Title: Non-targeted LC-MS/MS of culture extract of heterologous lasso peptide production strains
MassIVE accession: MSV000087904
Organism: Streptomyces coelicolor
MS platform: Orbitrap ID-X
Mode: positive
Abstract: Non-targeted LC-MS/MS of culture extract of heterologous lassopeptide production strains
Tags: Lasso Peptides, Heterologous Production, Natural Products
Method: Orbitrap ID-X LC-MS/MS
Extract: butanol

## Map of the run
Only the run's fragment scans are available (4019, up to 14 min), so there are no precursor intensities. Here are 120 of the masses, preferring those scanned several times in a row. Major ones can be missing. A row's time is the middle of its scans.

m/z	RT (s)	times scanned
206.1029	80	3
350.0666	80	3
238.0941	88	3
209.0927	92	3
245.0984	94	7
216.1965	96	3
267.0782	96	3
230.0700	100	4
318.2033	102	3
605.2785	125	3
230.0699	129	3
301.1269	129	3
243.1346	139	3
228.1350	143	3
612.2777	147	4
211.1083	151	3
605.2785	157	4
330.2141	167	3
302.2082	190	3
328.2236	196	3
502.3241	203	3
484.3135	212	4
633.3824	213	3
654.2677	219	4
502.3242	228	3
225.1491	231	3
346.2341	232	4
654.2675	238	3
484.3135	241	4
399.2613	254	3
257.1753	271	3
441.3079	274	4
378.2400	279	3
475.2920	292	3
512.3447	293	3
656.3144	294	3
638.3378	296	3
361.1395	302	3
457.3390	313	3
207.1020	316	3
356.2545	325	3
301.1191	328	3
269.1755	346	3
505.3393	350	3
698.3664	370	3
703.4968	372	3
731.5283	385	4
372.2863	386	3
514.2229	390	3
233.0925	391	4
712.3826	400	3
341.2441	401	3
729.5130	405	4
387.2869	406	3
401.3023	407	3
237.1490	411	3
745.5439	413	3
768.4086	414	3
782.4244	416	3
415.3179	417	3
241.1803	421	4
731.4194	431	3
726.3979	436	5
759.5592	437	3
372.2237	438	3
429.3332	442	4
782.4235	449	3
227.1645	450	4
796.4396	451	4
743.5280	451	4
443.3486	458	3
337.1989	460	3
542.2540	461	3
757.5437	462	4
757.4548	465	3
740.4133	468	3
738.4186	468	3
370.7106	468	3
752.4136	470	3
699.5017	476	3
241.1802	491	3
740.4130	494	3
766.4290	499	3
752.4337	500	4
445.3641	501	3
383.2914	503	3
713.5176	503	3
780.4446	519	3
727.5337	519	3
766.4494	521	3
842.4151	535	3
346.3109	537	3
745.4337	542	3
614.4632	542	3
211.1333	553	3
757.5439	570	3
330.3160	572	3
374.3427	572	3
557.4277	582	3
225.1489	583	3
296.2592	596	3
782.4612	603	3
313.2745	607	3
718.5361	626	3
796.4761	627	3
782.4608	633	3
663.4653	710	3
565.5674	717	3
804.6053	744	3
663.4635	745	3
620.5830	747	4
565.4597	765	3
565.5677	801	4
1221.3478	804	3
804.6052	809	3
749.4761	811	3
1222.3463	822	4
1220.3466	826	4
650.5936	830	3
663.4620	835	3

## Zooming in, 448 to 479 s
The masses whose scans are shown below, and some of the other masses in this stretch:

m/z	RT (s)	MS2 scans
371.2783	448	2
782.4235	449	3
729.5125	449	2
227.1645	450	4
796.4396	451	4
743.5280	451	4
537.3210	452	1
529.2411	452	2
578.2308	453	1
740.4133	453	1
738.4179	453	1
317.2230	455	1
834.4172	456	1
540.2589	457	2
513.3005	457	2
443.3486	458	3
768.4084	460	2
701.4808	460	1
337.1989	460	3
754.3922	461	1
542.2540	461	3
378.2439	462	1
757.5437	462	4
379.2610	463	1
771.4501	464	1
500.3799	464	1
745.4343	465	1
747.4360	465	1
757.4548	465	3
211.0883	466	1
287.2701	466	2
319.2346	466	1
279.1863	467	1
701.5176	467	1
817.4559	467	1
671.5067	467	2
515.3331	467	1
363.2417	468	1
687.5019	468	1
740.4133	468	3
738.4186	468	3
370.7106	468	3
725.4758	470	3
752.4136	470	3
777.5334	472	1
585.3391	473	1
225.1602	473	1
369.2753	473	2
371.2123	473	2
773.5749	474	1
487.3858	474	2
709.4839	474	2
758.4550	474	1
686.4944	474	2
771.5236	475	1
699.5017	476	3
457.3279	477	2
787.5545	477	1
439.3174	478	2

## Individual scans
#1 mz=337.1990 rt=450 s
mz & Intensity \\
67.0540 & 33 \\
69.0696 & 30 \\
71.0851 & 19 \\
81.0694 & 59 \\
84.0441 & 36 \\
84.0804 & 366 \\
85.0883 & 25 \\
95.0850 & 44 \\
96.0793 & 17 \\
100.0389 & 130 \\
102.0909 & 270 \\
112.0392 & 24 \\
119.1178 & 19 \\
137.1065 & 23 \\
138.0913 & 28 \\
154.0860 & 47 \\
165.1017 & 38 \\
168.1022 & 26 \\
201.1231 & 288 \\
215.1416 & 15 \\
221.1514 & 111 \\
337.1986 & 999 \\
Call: Low-mass fragments fit 100.0389 C4H6NO2+, 95.0850 C7H11+, 84.0804 C5H10N+, 84.0441 C4H6NO+, 81.0694 C6H9+. Often a marker: 84.0804 (lysine or pipecolate immonium); isomers are possible. Ranked ion formulas (unconfirmed): C15H25N6O3+, score 0.16.

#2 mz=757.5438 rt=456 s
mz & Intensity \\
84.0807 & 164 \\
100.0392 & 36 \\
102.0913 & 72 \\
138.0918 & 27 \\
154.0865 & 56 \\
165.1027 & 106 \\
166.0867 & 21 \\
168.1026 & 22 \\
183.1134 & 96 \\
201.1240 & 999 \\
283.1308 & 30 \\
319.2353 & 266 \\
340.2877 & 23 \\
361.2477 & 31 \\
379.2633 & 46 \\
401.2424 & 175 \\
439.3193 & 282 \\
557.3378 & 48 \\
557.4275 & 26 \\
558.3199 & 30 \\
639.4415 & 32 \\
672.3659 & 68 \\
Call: Peaks explained: 201.1240 C9H17N2O3+, 183.1134 C9H15N2O2+, 165.1027 C9H13N2O+, 154.0865 C8H12NO2+, 102.0913 C5H12NO+, 84.0807 C5H10N+. Ion formula probably C38H73N6O9+. Estimated probability 0.58.

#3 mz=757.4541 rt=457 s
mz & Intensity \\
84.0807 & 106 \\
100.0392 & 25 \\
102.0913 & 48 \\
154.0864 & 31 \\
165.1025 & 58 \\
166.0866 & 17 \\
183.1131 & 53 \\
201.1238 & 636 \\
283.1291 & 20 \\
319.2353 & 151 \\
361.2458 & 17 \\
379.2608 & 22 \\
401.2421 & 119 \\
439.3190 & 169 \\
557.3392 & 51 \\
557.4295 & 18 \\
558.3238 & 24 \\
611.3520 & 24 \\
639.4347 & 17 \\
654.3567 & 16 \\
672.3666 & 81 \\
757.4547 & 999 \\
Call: Low-mass fragments fit 165.1025 C9H13N2O+, 102.0913 C5H12NO+, 84.0807 C5H10N+. Often a marker: 84.0807 (lysine or pipecolate immonium); isomers are possible.

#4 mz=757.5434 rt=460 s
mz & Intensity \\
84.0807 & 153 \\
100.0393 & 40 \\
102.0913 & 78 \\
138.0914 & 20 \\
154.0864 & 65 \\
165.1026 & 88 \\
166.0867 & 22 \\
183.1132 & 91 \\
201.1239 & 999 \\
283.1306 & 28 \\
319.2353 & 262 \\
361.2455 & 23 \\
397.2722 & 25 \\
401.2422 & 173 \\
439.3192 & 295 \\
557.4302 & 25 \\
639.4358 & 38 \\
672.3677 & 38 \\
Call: Fragment formulas: 201.1239 C9H17N2O3+, 183.1132 C9H15N2O2+, 165.1026 C9H13N2O+, 84.0807 C5H10N+. Ion formula probably C38H73N6O9+. Estimated probability 0.58.

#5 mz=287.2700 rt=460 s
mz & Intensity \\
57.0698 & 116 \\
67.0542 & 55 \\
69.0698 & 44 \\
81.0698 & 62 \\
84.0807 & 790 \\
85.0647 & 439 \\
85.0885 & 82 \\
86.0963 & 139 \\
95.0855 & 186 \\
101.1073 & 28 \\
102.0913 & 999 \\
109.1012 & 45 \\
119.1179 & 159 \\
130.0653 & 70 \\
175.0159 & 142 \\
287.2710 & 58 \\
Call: Assigned product ions: 119.1179 C5H15N2O+, 102.0913 C5H12NO+, 95.0855 C7H11+, 84.0807 C5H10N+. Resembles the [M+H]+ spectrum of Lys-C11:0 (CCCCCCCCCCC(=O)NC(CCCCN)C(=O)O, m/z 315.2642); the precursor differs by -CO. Formula C16H34N2O2, [M+H]+. The formula is firmer than the structure.

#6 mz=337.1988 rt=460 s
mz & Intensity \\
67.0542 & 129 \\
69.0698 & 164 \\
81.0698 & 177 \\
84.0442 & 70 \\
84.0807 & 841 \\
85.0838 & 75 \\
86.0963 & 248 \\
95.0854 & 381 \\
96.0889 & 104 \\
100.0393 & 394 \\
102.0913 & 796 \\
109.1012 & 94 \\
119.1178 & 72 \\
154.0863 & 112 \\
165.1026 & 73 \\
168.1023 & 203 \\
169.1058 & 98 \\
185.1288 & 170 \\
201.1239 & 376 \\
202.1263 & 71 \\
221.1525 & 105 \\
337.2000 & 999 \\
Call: Low-mass fragments fit 102.0913 C5H12NO+, 100.0393 C4H6NO2+, 95.0854 C7H11+, 86.0963 C5H12N+, 84.0807 C5H10N+. Often a marker: 86.0963 (leucine or isoleucine immonium), 84.0807 (lysine or pipecolate immonium); isomers are possible. Ranked ion formulas (unconfirmed): C15H25N6O3+, score 0.19.

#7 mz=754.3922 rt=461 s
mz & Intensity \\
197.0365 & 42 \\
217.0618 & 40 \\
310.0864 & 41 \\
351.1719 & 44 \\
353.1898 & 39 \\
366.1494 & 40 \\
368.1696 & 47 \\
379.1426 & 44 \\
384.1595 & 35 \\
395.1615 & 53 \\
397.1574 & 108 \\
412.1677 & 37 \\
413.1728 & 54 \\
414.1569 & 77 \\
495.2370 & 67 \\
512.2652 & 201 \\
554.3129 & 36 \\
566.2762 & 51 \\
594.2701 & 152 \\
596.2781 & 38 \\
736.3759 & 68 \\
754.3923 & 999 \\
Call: Not annotated.

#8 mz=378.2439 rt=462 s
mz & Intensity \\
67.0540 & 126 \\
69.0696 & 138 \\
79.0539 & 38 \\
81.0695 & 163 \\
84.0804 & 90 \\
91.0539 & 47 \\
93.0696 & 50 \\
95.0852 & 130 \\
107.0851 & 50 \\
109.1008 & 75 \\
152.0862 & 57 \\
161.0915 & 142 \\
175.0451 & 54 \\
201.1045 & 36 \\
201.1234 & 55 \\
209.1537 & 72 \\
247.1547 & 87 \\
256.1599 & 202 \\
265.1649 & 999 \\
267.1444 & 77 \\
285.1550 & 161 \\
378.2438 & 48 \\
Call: Ion formula probably C25H32NO2+. This ion alone may not settle the call. Much of the strong signal is not assigned to this ion.

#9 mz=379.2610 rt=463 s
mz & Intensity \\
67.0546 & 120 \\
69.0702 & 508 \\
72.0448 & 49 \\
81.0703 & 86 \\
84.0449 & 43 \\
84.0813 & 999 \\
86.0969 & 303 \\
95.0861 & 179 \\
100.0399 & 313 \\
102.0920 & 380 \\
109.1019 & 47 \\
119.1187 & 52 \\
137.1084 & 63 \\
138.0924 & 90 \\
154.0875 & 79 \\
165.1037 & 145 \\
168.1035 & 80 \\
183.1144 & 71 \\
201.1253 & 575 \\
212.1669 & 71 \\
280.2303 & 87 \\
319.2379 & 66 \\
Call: Low-mass fragments fit 102.0920 C5H12NO+, 100.0399 C4H6NO2+, 86.0969 C5H12N+, 84.0813 C5H10N+, 69.0702 C5H9+. Often a marker: 86.0969 (leucine or isoleucine immonium), 84.0813 (lysine or pipecolate immonium); isomers are possible.

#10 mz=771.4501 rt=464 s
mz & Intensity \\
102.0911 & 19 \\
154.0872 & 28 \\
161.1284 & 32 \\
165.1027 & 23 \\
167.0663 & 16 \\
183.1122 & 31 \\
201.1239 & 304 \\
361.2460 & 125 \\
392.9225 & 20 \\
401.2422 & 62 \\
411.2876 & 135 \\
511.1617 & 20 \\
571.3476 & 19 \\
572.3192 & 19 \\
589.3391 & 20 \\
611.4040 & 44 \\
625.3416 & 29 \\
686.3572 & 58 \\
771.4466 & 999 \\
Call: Low-mass fragments fit 165.1027 C9H13N2O+, 161.1284 C7H17N2O2+, 102.0911 C5H12NO+.

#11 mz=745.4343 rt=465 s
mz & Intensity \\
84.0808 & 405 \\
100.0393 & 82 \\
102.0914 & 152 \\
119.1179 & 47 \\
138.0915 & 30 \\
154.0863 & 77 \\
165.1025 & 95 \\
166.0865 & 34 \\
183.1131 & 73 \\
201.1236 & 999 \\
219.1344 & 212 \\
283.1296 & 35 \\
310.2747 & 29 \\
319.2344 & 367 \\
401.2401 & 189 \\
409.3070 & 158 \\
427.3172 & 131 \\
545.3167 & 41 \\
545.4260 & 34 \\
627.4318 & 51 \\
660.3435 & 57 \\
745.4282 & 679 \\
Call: Low-mass fragments fit 165.1025 C9H13N2O+, 154.0863 C8H12NO2+, 102.0914 C5H12NO+, 100.0393 C4H6NO2+, 84.0808 C5H10N+. Often a marker: 84.0808 (lysine or pipecolate immonium); isomers are possible. Ranked ion formulas (unconfirmed): C33H65N2O16+, score 0.15.

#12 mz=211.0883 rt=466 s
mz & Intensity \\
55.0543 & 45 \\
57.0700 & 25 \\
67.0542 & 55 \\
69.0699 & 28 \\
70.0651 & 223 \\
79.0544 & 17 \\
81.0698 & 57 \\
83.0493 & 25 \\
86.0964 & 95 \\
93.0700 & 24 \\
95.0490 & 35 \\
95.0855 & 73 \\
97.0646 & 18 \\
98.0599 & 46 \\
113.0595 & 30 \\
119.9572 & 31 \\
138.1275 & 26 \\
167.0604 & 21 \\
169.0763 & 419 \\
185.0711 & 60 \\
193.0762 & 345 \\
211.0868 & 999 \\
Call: Low-mass fragments fit 95.0855 C7H11+, 86.0964 C5H12N+, 81.0698 C6H9+, 70.0651 C4H8N+, 67.0542 C5H7+. Often a marker: 86.0964 (leucine or isoleucine immonium), 70.0651 (proline immonium); isomers are possible.

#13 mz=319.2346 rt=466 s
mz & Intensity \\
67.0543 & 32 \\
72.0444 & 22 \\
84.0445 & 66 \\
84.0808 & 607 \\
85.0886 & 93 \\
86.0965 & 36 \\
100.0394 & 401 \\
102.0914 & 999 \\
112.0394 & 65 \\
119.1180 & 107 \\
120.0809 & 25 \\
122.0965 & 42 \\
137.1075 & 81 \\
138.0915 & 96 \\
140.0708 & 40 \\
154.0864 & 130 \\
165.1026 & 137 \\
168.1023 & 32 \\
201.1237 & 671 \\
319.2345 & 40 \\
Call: Assigned ions: 201.1237 C9H17N2O3+, 102.0914 C5H12NO+. C14H31N4O4+; most likely C14H30N4O4 as [M+H]+. No structure assigned. Estimated probability 0.93.
Ranked candidates for C14H30N4O4 [M+H]+: NCCCCCN(O)C(=O)CCC(=O)NCCCCCNO (in silico) (0.17) | NCCCCCN(O)C(=O)CCC(=O)N(O)CCCCCN (in silico) (0.04) | other (0.79)

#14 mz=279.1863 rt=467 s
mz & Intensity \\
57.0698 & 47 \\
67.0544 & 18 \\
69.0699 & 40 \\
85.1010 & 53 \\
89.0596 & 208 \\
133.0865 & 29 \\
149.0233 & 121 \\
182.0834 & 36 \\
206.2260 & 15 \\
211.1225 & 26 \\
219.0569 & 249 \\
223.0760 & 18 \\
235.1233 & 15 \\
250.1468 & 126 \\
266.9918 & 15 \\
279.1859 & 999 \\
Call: Mass differences fit C5H8 to 211.1225. Low-mass fragments fit 85.1010 C6H13+, 69.0699 C5H9+, 67.0544 C5H7+, 57.0698 C4H9+.

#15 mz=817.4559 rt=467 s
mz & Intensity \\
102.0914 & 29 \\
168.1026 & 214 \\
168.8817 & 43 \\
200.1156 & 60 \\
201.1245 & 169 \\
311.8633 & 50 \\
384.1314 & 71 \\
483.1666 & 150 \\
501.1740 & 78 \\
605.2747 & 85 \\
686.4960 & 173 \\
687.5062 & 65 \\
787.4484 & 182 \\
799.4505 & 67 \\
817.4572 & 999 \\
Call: Low-mass fragments fit 168.1026 C9H14NO2+, 102.0914 C5H12NO+.

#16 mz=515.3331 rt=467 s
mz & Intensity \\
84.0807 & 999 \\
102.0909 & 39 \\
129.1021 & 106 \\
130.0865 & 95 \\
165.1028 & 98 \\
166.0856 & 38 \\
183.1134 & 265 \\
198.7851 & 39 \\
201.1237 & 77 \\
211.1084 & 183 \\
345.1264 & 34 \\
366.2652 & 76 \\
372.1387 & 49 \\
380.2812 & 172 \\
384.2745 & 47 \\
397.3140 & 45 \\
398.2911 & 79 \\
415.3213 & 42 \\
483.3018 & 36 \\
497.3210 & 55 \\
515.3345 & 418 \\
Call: Fragment formulas: 380.2812 C22H38NO4+, 211.1084 C10H15N2O3+, 183.1134 C9H15N2O2+, 165.1028 C9H13N2O+, 129.1021 C6H13N2O+, 84.0807 C5H10N+. Ion formula probably C26H47N2O8+. Estimated probability 0.83.
Ranked candidates: CC1CCC(C)C(O)(C(=O)C(=O)N2CCCCC2C(=O)OC(C)C(C)CC2CCC(O)C(O)C2)O1 as [M+NH4]+ (0.04) | CC=C(C)C(=O)OC1CC(O)C(OC(C)CCCCCCC(=O)NC(CCCCN)C(=O)O)OC1C as [M+H]+ (in silico) (0.03) | COC1CC(CC(C)COC(=O)C2CCCCN2C(=O)C(=O)C2(O)OC(C)CCC2C)CCC1O as [M+NH4]+ (0.03) | other (0.90)

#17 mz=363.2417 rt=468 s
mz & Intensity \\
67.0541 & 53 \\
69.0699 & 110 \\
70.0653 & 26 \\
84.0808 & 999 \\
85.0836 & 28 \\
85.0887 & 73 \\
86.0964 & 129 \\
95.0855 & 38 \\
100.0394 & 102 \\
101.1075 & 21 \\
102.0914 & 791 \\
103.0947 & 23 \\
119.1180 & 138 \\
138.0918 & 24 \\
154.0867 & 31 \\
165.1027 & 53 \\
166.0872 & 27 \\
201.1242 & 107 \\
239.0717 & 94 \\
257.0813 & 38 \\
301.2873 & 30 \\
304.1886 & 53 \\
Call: Low-mass fragments fit 119.1180 C5H15N2O+, 102.0914 C5H12NO+, 86.0964 C5H12N+, 84.0808 C5H10N+, 69.0699 C5H9+. Often a marker: 84.0808 (lysine or pipecolate immonium); isomers are possible.

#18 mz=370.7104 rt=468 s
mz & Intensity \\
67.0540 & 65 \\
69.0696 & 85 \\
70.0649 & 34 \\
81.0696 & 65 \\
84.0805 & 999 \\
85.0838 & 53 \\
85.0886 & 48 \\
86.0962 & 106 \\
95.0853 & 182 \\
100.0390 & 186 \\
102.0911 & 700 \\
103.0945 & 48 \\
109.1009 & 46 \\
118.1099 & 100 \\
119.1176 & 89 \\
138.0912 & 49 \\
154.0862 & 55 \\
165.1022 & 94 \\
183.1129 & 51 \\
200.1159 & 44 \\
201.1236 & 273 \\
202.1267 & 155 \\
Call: Low-mass fragments fit 165.1022 C9H13N2O+, 100.0390 C4H6NO2+, 95.0853 C7H11+, 86.0962 C5H12N+, 84.0805 C5H10N+. Often a marker: 84.0805 (lysine or pipecolate immonium); isomers are possible.

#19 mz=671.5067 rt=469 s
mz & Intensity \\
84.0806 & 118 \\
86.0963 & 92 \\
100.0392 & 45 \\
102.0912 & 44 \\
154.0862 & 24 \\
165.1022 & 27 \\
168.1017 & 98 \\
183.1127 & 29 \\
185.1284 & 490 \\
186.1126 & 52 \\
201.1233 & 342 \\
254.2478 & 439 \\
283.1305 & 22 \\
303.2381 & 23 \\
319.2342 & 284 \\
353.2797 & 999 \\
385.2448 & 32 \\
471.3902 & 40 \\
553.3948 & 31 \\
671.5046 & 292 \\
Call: Low-mass fragments fit 86.0963 C5H12N+, 84.0806 C5H10N+.

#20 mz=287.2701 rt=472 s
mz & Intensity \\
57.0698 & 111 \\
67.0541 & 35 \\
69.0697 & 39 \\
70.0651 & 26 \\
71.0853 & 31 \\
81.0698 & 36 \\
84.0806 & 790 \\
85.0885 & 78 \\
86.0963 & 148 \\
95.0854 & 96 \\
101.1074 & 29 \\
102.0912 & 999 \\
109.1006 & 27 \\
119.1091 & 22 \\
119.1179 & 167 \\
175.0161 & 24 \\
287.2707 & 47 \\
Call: Peaks explained: 119.1179 C5H15N2O+, 102.0912 C5H12NO+, 84.0806 C5H10N+. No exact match. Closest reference: Lys-C11:0, CCCCCCCCCCC(=O)NC(CCCCN)C(=O)O ([M+H]+ 315.2642), shifted by -27.9949 (-CO). Likely C16H34N2O2, observed as [M+H]+. The scaffold is a hypothesis.

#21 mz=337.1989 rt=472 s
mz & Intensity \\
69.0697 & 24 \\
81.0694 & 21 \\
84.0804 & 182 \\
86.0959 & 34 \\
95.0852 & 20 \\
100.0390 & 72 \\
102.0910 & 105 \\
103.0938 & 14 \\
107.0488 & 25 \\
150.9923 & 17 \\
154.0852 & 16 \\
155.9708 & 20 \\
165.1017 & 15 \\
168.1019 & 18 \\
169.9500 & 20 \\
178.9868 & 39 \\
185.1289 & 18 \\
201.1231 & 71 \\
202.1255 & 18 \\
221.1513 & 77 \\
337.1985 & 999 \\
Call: Low-mass fragments fit 100.0390 C4H6NO2+, 86.0959 C5H12N+, 84.0804 C5H10N+, 81.0694 C6H9+, 69.0697 C5H9+. Often a marker: 86.0959 (leucine or isoleucine immonium), 84.0804 (lysine or pipecolate immonium); isomers are possible.

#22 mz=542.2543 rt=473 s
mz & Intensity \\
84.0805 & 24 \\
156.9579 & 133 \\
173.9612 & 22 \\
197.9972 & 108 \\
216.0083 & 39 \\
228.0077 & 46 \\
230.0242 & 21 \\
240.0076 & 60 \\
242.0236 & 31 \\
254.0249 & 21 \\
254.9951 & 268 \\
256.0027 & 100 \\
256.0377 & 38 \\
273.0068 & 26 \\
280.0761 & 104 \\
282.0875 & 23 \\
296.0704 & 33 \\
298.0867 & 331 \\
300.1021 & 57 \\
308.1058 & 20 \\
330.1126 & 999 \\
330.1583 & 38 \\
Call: Ranked ion formulas (unconfirmed): C25H40N3O8S+, score 0.16.

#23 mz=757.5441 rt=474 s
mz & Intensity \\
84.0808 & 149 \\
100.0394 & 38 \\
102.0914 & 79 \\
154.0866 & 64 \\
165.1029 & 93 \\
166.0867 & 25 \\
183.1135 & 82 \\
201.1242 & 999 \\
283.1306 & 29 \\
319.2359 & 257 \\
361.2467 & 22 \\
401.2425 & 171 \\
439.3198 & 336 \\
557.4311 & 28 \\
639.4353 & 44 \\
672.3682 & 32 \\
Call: Fragments: 201.1242 C9H17N2O3+, 183.1135 C9H15N2O2+, 165.1029 C9H13N2O+, 84.0808 C5H10N+. Ion formula probably C38H73N6O9+. Estimated probability 0.58.

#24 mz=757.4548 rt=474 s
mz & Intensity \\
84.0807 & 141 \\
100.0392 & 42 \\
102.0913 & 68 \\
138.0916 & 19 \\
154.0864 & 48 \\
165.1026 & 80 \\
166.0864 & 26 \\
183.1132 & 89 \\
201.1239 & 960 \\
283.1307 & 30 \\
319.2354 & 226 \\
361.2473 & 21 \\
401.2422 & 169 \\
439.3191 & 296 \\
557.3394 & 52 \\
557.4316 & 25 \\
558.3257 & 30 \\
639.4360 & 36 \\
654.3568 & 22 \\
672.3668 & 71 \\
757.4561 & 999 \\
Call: Low-mass fragments fit 165.1026 C9H13N2O+, 154.0864 C8H12NO2+, 102.0913 C5H12NO+, 84.0807 C5H10N+.

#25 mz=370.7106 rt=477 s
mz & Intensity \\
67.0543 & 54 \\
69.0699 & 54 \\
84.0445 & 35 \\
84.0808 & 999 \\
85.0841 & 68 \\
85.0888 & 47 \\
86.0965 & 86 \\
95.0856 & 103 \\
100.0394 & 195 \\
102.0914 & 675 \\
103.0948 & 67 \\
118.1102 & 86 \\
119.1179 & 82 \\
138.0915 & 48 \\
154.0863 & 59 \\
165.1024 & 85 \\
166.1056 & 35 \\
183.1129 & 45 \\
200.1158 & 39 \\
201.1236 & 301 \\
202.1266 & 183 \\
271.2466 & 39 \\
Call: Low-mass fragments fit 102.0914 C5H12NO+, 100.0394 C4H6NO2+, 95.0856 C7H11+, 86.0965 C5H12N+, 84.0808 C5H10N+. Often a marker: 84.0808 (lysine or pipecolate immonium); isomers are possible.

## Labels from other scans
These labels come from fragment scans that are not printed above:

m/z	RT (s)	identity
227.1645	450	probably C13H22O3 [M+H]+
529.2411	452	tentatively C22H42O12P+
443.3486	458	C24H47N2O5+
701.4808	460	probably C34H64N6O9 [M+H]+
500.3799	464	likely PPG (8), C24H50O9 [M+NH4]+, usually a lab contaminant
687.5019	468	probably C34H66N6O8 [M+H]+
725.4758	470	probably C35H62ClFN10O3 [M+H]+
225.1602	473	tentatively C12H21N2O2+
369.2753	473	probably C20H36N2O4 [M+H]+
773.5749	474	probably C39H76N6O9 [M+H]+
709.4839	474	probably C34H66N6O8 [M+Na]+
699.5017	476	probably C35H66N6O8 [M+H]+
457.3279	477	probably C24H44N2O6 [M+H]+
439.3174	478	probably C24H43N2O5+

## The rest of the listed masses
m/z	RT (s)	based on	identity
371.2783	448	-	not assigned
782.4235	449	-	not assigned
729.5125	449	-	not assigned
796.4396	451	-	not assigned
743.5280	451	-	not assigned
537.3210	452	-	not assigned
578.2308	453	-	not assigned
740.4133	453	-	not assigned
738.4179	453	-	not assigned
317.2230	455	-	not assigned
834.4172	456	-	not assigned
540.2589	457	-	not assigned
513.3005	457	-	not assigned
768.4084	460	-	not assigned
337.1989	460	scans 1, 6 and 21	not assigned
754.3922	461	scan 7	not assigned
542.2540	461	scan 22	not assigned
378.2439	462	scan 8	tentatively C25H32NO2+ (the spectrum may be mixed)
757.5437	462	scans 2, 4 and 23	tentatively C38H73N6O9+
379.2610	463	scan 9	not assigned
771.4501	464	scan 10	not assigned
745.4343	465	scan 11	not assigned
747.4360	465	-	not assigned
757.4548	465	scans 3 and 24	not assigned
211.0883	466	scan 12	not assigned
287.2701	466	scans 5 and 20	probably C16H34N2O2 [M+H]+
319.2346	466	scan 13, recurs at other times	probably C14H30N4O4 [M+H]+ (perhaps background, or a peak's tail)
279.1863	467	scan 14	not assigned
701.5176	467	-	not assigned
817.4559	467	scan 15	not assigned
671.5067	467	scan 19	not assigned
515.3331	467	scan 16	tentatively C26H47N2O8+
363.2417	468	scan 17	not assigned
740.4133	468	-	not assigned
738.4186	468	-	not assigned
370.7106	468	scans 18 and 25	not assigned
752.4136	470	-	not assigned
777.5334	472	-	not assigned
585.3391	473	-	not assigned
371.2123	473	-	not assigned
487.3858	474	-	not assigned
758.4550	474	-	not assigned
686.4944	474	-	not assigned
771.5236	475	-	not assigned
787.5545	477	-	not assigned